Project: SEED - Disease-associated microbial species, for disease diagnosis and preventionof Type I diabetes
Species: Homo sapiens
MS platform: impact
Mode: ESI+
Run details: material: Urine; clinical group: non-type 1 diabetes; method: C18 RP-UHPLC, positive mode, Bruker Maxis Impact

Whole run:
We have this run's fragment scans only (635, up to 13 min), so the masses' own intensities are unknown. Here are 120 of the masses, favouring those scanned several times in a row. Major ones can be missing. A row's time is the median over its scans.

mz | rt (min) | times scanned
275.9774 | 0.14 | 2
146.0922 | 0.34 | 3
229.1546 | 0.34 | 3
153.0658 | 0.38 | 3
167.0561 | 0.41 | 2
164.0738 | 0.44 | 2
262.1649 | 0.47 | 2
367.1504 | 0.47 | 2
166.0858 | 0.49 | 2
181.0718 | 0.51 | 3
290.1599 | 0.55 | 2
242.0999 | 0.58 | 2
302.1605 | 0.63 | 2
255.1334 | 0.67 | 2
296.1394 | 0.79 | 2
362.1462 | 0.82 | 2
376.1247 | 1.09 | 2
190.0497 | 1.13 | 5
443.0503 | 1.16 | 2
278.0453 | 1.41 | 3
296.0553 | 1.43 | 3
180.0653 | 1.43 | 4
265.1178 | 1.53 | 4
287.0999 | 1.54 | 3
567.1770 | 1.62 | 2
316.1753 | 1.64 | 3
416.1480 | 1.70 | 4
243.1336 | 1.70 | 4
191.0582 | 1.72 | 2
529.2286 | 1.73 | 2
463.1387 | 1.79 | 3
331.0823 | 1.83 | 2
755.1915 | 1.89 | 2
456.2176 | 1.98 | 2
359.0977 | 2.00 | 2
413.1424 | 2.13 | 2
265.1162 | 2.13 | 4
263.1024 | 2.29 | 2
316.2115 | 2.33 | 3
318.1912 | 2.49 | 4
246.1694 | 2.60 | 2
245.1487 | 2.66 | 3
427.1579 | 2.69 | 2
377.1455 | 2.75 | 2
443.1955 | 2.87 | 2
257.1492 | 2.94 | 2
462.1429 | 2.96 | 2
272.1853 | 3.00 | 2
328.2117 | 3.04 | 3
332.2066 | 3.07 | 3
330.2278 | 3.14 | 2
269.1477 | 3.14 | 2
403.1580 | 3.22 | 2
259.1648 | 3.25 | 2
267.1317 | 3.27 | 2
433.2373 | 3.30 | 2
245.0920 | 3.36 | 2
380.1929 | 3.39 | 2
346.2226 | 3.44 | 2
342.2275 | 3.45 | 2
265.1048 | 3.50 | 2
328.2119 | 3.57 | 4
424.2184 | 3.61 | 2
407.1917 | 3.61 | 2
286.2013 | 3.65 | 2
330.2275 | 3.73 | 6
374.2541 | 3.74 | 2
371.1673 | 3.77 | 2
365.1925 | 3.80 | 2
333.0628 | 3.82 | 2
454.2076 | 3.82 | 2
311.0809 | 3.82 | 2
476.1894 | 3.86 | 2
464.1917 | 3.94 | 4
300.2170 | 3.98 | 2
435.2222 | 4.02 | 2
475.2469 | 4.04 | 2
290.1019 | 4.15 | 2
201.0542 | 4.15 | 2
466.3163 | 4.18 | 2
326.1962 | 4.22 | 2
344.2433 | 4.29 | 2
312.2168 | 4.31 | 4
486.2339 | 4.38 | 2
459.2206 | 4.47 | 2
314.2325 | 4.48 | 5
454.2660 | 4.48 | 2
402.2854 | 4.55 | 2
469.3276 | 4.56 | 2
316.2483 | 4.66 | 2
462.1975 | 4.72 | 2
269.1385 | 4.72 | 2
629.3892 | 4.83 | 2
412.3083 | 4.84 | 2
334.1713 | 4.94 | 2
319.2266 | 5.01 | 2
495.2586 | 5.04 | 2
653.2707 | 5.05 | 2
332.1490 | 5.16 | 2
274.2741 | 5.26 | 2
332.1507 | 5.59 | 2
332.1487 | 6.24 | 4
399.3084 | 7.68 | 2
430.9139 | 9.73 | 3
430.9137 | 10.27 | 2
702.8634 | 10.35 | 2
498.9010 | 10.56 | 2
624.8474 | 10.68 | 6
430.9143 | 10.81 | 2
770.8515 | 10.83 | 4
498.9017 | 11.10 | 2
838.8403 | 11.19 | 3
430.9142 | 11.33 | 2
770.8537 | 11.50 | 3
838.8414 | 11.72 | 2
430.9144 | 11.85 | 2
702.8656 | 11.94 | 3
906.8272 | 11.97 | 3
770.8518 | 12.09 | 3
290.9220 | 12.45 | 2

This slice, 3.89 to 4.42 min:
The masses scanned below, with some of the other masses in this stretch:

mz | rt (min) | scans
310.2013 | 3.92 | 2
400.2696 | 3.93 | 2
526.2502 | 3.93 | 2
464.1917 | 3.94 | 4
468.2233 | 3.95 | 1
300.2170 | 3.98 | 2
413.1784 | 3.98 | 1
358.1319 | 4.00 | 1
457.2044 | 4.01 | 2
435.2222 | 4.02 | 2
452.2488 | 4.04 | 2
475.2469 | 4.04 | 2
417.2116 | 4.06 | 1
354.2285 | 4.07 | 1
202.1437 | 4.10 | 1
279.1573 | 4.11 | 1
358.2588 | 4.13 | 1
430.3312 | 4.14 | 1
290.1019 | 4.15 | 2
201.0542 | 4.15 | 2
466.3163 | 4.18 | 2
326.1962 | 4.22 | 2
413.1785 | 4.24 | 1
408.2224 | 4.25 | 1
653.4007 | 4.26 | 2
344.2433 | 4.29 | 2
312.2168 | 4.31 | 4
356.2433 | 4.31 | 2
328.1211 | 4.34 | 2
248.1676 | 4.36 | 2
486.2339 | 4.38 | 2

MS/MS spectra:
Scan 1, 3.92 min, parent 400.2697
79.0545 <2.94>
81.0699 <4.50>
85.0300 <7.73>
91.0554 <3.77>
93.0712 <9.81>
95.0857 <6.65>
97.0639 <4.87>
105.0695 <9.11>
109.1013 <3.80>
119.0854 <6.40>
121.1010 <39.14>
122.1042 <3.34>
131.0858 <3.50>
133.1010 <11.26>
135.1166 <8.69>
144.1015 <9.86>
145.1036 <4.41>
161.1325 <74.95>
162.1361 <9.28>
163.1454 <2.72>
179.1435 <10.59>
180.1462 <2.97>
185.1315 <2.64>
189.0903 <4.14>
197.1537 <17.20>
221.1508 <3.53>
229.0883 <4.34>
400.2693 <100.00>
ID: Tentatively the lipid CAR 14:2;O2 (C21H37NO6, [M+H]+).
Fragment ions: 81.0699: C6H9+ | 95.0857: C7H11+ | 97.0639: C6H9O+ | 105.0695: C8H9+ | 109.1013: C8H13+ | 119.0854: C9H11+ | 121.1010: C9H13+ | 131.0858: C10H11+ | 133.1010: C10H13+ | 135.1166: C10H15+ | 144.1015: C7H14NO2+ | 161.1325: C12H17+ | 179.1435: C12H19O+ | 189.0903: C12H13O2+ | 197.1537: C12H21O2+ | 400.2693: C21H38NO6+ (precursor)

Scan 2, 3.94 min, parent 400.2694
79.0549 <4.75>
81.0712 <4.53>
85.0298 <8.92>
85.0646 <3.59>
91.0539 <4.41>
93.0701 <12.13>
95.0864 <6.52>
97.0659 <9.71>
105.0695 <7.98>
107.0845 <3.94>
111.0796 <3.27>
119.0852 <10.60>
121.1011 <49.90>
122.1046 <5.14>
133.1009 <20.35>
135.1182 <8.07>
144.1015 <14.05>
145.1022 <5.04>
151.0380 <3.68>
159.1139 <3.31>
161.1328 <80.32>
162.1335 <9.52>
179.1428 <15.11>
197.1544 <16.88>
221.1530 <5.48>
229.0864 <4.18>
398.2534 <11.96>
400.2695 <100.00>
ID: Tentatively the lipid CAR 14:2;O2 (C21H37NO6, [M+H]+).
Fragment ions: 79.0549: C6H7+ | 85.0646: C5H9O+ | 91.0539: C7H7+ | 93.0701: C7H9+ | 95.0864: C7H11+ | 105.0695: C8H9+ | 107.0845: C8H11+ | 111.0796: C7H11O+ | 119.0852: C9H11+ | 121.1011: C9H13+ | 133.1009: C10H13+ | 144.1015: C7H14NO2+ | 151.0380: C8H7O3+ | 161.1328: C12H17+ | 179.1428: C12H19O+ | 197.1544: C12H21O2+ | 221.1530: C14H21O2+ (loss of C7H17NO4) | 400.2695: C21H38NO6+ (precursor)

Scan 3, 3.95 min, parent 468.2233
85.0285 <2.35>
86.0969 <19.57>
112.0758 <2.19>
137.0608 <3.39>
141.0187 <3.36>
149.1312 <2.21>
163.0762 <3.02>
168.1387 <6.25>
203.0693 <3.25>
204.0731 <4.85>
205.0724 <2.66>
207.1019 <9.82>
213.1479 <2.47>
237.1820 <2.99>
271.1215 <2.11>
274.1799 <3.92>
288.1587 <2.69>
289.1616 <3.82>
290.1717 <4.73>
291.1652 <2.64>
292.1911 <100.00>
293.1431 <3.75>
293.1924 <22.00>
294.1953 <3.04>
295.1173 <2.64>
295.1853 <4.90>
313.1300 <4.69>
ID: Ion C23H34NO9+, likely [M+H]+ of C23H33NO9; structure open.
Fragment ions: 86.0969: C5H12N+ | 168.1387: C10H18NO+ | 207.1019: C12H15O3+ | 292.1911: C17H26NO3+ (loss of C6H8O6) | 313.1300: C15H21O7+ (loss of C8H13NO2)
Candidates for C23H33NO9 [M+H]+, with the chance of each: 20% COc1cc(CCCCC(=O)N2CCCCC2)ccc1OC1OC(C(=O)O)C(O)C(O)C1O (in silico) | 80% something else

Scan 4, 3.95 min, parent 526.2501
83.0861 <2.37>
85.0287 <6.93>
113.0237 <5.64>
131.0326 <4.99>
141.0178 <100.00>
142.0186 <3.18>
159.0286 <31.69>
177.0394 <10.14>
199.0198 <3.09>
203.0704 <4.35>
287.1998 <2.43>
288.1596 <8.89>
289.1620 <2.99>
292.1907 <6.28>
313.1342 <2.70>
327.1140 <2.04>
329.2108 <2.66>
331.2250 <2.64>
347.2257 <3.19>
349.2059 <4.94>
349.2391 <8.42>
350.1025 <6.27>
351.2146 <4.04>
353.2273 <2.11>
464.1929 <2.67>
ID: Ion C22H40NO13+, likely [M+NH4]+ of C22H36O13; structure open.
Fragment ions: 85.0287: C4H5O2+ | 113.0237: C5H5O3+ | 141.0178: C6H5O4+ | 159.0286: C6H7O5+ | 177.0394: C6H9O6+ | 203.0704: C12H11O3+ | 288.1596: C17H22NO3+ | 349.2391: C21H33O4+ | 351.2146: C20H31O5+

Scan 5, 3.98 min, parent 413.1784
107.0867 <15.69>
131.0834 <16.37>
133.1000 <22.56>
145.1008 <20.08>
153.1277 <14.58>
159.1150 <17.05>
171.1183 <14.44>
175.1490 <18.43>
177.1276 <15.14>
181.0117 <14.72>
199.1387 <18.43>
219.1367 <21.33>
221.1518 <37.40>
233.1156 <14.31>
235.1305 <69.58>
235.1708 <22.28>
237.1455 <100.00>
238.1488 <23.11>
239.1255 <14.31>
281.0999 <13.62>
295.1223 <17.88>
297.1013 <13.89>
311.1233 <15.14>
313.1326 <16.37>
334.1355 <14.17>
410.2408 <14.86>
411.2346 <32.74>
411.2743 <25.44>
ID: Precursor loses C6H8O6 to 237.1455, C6H12O6 to 233.1156. By mass alone: 153.1277 C10H17O+, 145.1008 C11H13+. Formula: undetermined. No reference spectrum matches.

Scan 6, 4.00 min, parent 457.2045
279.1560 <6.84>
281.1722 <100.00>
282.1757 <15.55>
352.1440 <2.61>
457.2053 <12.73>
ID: Ion C20H34NaO10+, likely [M+Na]+ of C20H34O10; structure open. Another ion of the same compound would help confirm this.
Fragment ions: 279.1560: C14H24NaO4+ (loss of C6H10O6) | 281.1722: C14H26NaO4+ (loss of C6H8O6) | 457.2053: C20H34NaO10+ (precursor)

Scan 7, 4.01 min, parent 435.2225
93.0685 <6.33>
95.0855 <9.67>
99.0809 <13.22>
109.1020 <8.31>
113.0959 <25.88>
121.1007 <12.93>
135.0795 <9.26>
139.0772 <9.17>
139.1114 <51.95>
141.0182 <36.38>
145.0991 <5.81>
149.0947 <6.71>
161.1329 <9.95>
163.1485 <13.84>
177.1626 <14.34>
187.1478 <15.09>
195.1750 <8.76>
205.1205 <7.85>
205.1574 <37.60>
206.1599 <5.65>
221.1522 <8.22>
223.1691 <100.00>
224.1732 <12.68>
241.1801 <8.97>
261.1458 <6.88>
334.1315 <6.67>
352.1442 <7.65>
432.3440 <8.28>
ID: Appears at about the same time as scan 6, and together they fit one molecule, C20H34O10, as [M+Na]+ there and [M+H]+ here. The ion is then C20H35O10+.
Fragment ions: 95.0855: C7H11+ | 99.0809: C6H11O+ | 109.1020: C8H13+ | 113.0959: C7H13O+ | 121.1007: C9H13+ | 135.0795: C9H11O+ | 139.1114: C9H15O+ | 141.0182: C6H5O4+ | 161.1329: C12H17+ | 163.1485: C12H19+ | 187.1478: C14H19+ | 195.1750: C13H23O+ | 205.1574: C14H21O+ | 221.1522: C14H21O2+ | 223.1691: C14H23O2+ | 241.1801: C14H25O3+ (loss of C6H10O7)

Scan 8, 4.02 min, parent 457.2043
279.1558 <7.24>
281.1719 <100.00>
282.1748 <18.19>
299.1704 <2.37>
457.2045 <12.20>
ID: Ion C20H34NaO10+, likely [M+Na]+ of C20H34O10; structure open. Another ion of the same compound would help confirm this.
Fragment ions: 279.1558: C14H24NaO4+ (loss of C6H10O6) | 281.1719: C14H26NaO4+ (loss of C6H8O6) | 457.2045: C20H34NaO10+ (precursor)

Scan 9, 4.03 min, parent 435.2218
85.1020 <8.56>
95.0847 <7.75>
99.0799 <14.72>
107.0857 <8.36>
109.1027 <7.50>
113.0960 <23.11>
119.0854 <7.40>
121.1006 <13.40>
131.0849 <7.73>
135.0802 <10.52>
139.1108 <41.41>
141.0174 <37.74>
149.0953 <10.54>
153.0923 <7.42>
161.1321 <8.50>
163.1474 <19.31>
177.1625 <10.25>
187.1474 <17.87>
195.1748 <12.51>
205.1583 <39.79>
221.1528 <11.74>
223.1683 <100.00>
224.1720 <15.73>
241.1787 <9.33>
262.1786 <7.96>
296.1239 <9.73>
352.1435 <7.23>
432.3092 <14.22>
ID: Appears at about the same time as scan 6, and the two masses fit one molecule, C20H34O10, as [M+Na]+ there and [M+H]+ here. The ion is then C20H35O10+.
Fragment ions: 85.1020: C6H13+ | 95.0847: C7H11+ | 99.0799: C6H11O+ | 107.0857: C8H11+ | 113.0960: C7H13O+ | 119.0854: C9H11+ | 121.1006: C9H13+ | 131.0849: C10H11+ | 135.0802: C9H11O+ | 139.1108: C9H15O+ | 141.0174: C6H5O4+ | 149.0953: C10H13O+ | 161.1321: C12H17+ | 163.1474: C12H19+ | 187.1474: C14H19+ | 195.1748: C13H23O+ | 205.1583: C14H21O+ | 221.1528: C14H21O2+ | 223.1683: C14H23O2+ | 241.1787: C14H25O3+ (loss of C6H10O7)

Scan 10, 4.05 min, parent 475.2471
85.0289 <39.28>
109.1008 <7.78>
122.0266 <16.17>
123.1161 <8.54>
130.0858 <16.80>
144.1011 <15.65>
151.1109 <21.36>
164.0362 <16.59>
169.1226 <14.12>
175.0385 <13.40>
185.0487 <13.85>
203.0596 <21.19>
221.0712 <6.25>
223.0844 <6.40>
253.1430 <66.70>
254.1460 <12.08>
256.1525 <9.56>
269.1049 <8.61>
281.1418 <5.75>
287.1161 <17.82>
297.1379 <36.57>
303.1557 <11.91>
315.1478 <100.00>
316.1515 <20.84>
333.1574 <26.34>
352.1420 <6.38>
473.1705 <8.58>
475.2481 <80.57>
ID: Ion C22H39N2O7S+, likely [M+H]+ of C22H38N2O7S; structure open.
Fragment ions: 85.0289: C4H5O2+ | 109.1008: C8H13+ | 122.0266: C3H8NO2S+ | 123.1161: C9H15+ | 130.0858: C6H12NO2+ | 144.1011: C7H14NO2+ | 151.1109: C10H15O+ | 169.1226: C10H17O2+ | 175.0385: C10H7O3+ | 185.0487: C5H13O5S+ | 221.0712: C14H9N2O+ | 253.1430: C14H21O4+ | 269.1049: C10H21O6S+ | 281.1418: C12H25O5S+ (loss of C10H14N2O2) | 287.1161: C10H23O7S+ (loss of C12H16N2) | 297.1379: C12H25O6S+ (loss of C10H14N2O) | 303.1557: C13H23N2O6+ (loss of C9H16OS) | 315.1478: C12H27O7S+ (loss of C10H12N2) | 352.1420: C14H26NO7S+ (loss of C8H13N) | 475.2481: C22H39N2O7S+ (precursor)
Candidates for C22H38N2O7S [M+H]+, with the chance of each: 12% CCCCCC=CC(CC(=O)OC(CC(=O)[O-])C[N+](C)(C)C)SCC(NC(C)=O)C(=O)O (in silico) | 4% CCCCCC=CC(CC(=O)OC(CCC(=O)[O-])[N+](C)(C)C)SCC(NC(C)=O)C(=O)O (in silico) | 84% something else

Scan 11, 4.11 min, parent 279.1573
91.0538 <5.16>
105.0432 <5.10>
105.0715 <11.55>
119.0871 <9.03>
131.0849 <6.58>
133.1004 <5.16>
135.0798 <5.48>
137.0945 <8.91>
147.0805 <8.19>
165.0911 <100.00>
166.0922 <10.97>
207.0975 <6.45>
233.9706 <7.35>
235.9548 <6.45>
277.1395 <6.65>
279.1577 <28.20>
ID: By mass alone: 133.1004 C10H13+, 131.0849 C10H11+, 91.0538 C7H7+. Candidate ion formulas, none certain: C16H23O4+ 0.17. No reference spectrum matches.

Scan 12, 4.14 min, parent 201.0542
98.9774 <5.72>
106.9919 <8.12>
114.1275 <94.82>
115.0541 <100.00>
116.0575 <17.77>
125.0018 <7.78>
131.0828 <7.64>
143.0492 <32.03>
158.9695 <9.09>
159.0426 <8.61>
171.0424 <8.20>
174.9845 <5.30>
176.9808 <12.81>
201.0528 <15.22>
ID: Composition C12H9O3+; not identified further. A better scan would help confirm this.
Fragment ions: 115.0541: C9H7+ (loss of C3H2O3) | 143.0492: C10H7O+ (loss of C2H2O2) | 201.0528: C12H9O3+ (precursor)

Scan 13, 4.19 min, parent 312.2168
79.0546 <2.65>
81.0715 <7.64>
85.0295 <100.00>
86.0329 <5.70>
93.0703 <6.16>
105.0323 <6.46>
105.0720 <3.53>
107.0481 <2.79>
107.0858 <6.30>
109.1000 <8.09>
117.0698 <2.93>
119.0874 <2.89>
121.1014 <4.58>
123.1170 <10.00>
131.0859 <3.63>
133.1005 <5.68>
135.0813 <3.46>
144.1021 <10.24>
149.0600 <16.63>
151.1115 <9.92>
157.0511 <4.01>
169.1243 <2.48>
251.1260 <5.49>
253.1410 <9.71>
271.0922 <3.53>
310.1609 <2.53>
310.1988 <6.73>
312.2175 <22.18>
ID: Ion formula probably C17H30NO4+. A better scan would help confirm this.

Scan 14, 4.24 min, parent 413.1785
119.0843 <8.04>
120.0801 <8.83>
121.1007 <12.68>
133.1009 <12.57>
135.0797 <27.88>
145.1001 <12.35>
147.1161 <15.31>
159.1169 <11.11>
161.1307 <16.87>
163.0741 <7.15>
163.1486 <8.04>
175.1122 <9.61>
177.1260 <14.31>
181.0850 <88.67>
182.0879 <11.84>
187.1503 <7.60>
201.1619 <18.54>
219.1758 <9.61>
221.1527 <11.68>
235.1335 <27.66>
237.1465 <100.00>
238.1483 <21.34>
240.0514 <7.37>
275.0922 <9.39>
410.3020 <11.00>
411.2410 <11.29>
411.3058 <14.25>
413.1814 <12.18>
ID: Ion C18H30NaO9+, likely [M+Na]+ of C18H30O9; structure open. Another ion of the same compound would help confirm this.
Fragment ions: 121.1007: C9H13+ | 133.1009: C10H13+ | 135.0797: C9H11O+ | 147.1161: C11H15+ | 159.1169: C12H15+ | 163.1486: C12H19+ | 175.1122: C12H15O+ | 177.1260: C10H18NaO+ | 181.0850: C10H13O3+ | 221.1527: C14H21O2+ (loss of C4H9NaO7) | 235.1335: C14H19O3+ | 237.1465: C12H22NaO3+ (loss of C6H8O6) | 275.0922: C15H15O5+ | 413.1814: C18H30NaO9+ (precursor)

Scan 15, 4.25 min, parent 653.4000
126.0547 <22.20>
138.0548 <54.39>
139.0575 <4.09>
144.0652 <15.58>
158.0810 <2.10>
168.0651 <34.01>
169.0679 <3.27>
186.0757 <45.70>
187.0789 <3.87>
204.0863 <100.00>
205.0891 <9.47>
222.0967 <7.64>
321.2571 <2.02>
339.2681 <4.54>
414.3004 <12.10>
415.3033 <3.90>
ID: [M+H]+ of C34H56N2O10; a weak lead is CC(=O)NC1C(OC2CCC3(C)C(C2)CC(O)C2C3CCC3(C)C(C(C)CCC(=O)NCC(=O)O)CCC23)OC(CO)C(O)C1O or something close to it. Likely class: Steroids and steroid derivatives.
Fragment ions: 126.0547: C6H8NO2+ | 138.0548: C7H8NO2+ | 144.0652: C6H10NO3+ | 168.0651: C8H10NO3+ | 186.0757: C8H12NO4+ | 204.0863: C8H14NO5+ | 222.0967: C8H16NO6+ | 339.2681: C24H35O+ | 414.3004: C26H40NO3+

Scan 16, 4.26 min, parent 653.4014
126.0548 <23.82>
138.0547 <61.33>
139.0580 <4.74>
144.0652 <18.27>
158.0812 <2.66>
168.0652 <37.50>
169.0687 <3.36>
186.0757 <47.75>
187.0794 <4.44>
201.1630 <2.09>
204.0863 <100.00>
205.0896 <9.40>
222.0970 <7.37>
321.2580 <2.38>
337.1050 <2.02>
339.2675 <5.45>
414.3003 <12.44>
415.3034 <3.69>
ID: [M+H]+ of C34H56N2O10; a weak lead is CC(=O)NC1C(OC2CCC3(C)C(C2)CC(O)C2C3CCC3(C)C(C(C)CCC(=O)NCC(=O)O)CCC23)OC(CO)C(O)C1O or something close to it.
Fragment ions: 126.0548: C6H8NO2+ | 138.0547: C7H8NO2+ | 144.0652: C6H10NO3+ | 168.0652: C8H10NO3+ | 186.0757: C8H12NO4+ | 204.0863: C8H14NO5+ | 222.0970: C8H16NO6+ | 339.2675: C24H35O+ | 414.3003: C26H40NO3+

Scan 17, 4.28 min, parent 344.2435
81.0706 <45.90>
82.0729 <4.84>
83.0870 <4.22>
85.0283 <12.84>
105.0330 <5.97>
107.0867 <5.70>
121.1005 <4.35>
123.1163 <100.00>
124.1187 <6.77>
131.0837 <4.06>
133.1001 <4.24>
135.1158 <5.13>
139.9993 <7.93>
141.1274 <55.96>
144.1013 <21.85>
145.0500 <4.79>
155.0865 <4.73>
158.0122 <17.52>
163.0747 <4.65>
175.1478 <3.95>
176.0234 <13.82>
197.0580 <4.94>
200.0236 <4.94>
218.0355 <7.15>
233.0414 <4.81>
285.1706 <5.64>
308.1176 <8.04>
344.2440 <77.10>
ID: Ion C18H34NO5+, likely [M+H]+ of C18H33NO5; structure open.
Fragment ions: 81.0706: C6H9+ | 85.0283: C4H5O2+ | 105.0330: C7H5O+ | 121.1005: C9H13+ | 123.1163: C9H15+ | 135.1158: C10H15+ | 141.1274: C9H17O+ | 144.1013: C7H14NO2+ | 145.0500: C6H9O4+ (loss of C12H25NO) | 163.0747: C10H11O2+ | 285.1706: C15H25O5+ (loss of C3H9N) | 344.2440: C18H34NO5+ (precursor)

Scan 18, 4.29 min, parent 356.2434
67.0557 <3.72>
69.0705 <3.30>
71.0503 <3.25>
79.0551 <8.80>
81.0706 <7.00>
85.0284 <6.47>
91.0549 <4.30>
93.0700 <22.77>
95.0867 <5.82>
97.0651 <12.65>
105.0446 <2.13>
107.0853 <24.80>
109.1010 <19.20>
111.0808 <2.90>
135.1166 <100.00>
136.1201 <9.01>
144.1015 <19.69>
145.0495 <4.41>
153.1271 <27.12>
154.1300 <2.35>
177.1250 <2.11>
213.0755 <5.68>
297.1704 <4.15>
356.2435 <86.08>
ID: Ion C19H34NO5+, likely [M+H]+ of C19H33NO5; structure open.
Fragment ions: 79.0551: C6H7+ | 81.0706: C6H9+ | 85.0284: C4H5O2+ | 91.0549: C7H7+ | 93.0700: C7H9+ | 97.0651: C6H9O+ | 107.0853: C8H11+ | 109.1010: C8H13+ | 135.1166: C10H15+ | 144.1015: C7H14NO2+ | 145.0495: C6H9O4+ | 153.1271: C10H17O+ | 213.0755: C10H13O5+ (loss of C9H21N) | 297.1704: C16H25O5+ (loss of C3H9N) | 356.2435: C19H34NO5+ (precursor)

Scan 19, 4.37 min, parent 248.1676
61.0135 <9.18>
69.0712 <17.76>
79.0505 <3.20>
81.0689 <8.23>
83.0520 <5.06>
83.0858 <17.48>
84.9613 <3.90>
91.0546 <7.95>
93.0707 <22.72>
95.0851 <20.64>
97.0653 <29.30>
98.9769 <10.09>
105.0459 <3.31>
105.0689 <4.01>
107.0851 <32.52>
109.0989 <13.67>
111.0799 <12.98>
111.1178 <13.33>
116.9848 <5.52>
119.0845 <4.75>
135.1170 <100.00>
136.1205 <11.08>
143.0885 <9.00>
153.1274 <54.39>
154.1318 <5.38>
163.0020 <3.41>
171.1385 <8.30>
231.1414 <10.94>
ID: Composition C12H26NO2S+; not identified further. A better scan would help confirm this.
Fragment ions: 81.0689: C6H9+ | 83.0858: C6H11+ (loss of C6H15NO2S) | 91.0546: C7H7+ | 93.0707: C7H9+ | 95.0851: C7H11+ | 97.0653: C6H9O+ | 105.0689: C8H9+ | 107.0851: C8H11+ | 111.0799: C7H11O+ | 119.0845: C9H11+ | 135.1170: C10H15+ | 143.0885: C8H15S+ (loss of C4H11NO2) | 153.1274: C10H17O+ | 171.1385: C10H19O2+ (loss of C2H7NS) | 231.1414: C12H23O2S+ (loss of NH3)

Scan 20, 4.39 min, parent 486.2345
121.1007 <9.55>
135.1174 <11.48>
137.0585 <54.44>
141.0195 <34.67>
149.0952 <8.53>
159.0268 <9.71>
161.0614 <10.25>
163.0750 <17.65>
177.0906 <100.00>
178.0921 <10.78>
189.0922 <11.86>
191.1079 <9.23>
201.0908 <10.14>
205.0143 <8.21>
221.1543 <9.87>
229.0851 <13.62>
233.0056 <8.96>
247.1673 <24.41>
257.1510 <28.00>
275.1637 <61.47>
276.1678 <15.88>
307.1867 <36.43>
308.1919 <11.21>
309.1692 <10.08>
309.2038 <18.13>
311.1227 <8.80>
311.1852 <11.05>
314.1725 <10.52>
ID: Composition C23H36NO10+; not identified further. A better scan would help confirm this.

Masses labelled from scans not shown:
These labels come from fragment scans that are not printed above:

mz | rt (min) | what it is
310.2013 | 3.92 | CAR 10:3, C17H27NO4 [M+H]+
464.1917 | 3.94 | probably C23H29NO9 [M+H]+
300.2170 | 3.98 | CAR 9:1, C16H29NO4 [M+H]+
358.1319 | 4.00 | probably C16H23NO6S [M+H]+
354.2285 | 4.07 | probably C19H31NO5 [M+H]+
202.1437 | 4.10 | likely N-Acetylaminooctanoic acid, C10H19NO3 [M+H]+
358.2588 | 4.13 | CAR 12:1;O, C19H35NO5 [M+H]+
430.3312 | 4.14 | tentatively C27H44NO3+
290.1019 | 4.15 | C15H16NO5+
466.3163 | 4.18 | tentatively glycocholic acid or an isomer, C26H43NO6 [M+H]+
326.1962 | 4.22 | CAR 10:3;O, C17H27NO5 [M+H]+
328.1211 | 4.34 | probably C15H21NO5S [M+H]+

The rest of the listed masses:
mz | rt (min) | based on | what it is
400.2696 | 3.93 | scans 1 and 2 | tentatively CAR 14:2;O2, C21H37NO6 [M+H]+
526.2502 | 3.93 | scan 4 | probably C22H36O13 [M+NH4]+
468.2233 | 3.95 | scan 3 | probably C23H33NO9 [M+H]+
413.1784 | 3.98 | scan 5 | unknown
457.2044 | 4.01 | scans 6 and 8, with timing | probably [M+Na]+ of the molecule that gives 435.2222 (C20H34O10)
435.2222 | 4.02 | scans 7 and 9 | probably C20H34O10 [M+H]+
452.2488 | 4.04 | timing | probably [M+NH4]+ of the molecule that gives 435.2222 (C20H34O10)
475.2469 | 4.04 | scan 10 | probably C22H38N2O7S [M+H]+
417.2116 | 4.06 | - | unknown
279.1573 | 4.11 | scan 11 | unknown
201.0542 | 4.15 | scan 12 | probably C12H9O3+
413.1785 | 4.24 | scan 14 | probably C18H30O9 [M+Na]+
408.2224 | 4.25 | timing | probably [M+NH4]+ of the molecule that gives 413.1785 (C18H30O9)
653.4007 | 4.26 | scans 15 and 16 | tentatively CC(=O)NC1C(OC2CCC3(C)C(C2)CC(O)C2C3CCC3(C)C(C(C)CCC(=O)NCC(=O)O)CCC23)OC(CO)C(O)C1O or an isomer, C34H56N2O10 [M+H]+
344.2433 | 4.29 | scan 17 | probably C18H33NO5 [M+H]+
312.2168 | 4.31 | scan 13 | tentatively C17H30NO4+
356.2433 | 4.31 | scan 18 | probably C19H33NO5 [M+H]+
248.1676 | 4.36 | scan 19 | probably C12H26NO2S+
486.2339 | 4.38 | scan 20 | probably C23H36NO10+

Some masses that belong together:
- At 4.02 min, 3 masses probably come from one molecule, C20H34O10: 435.2222 [M+H]+, 457.2044 [M+Na]+ and 452.2488 [M+NH4]+.
- At 4.24 min, 2 masses probably come from one molecule, C18H30O9: 413.1785 [M+Na]+ and 408.2224 [M+NH4]+.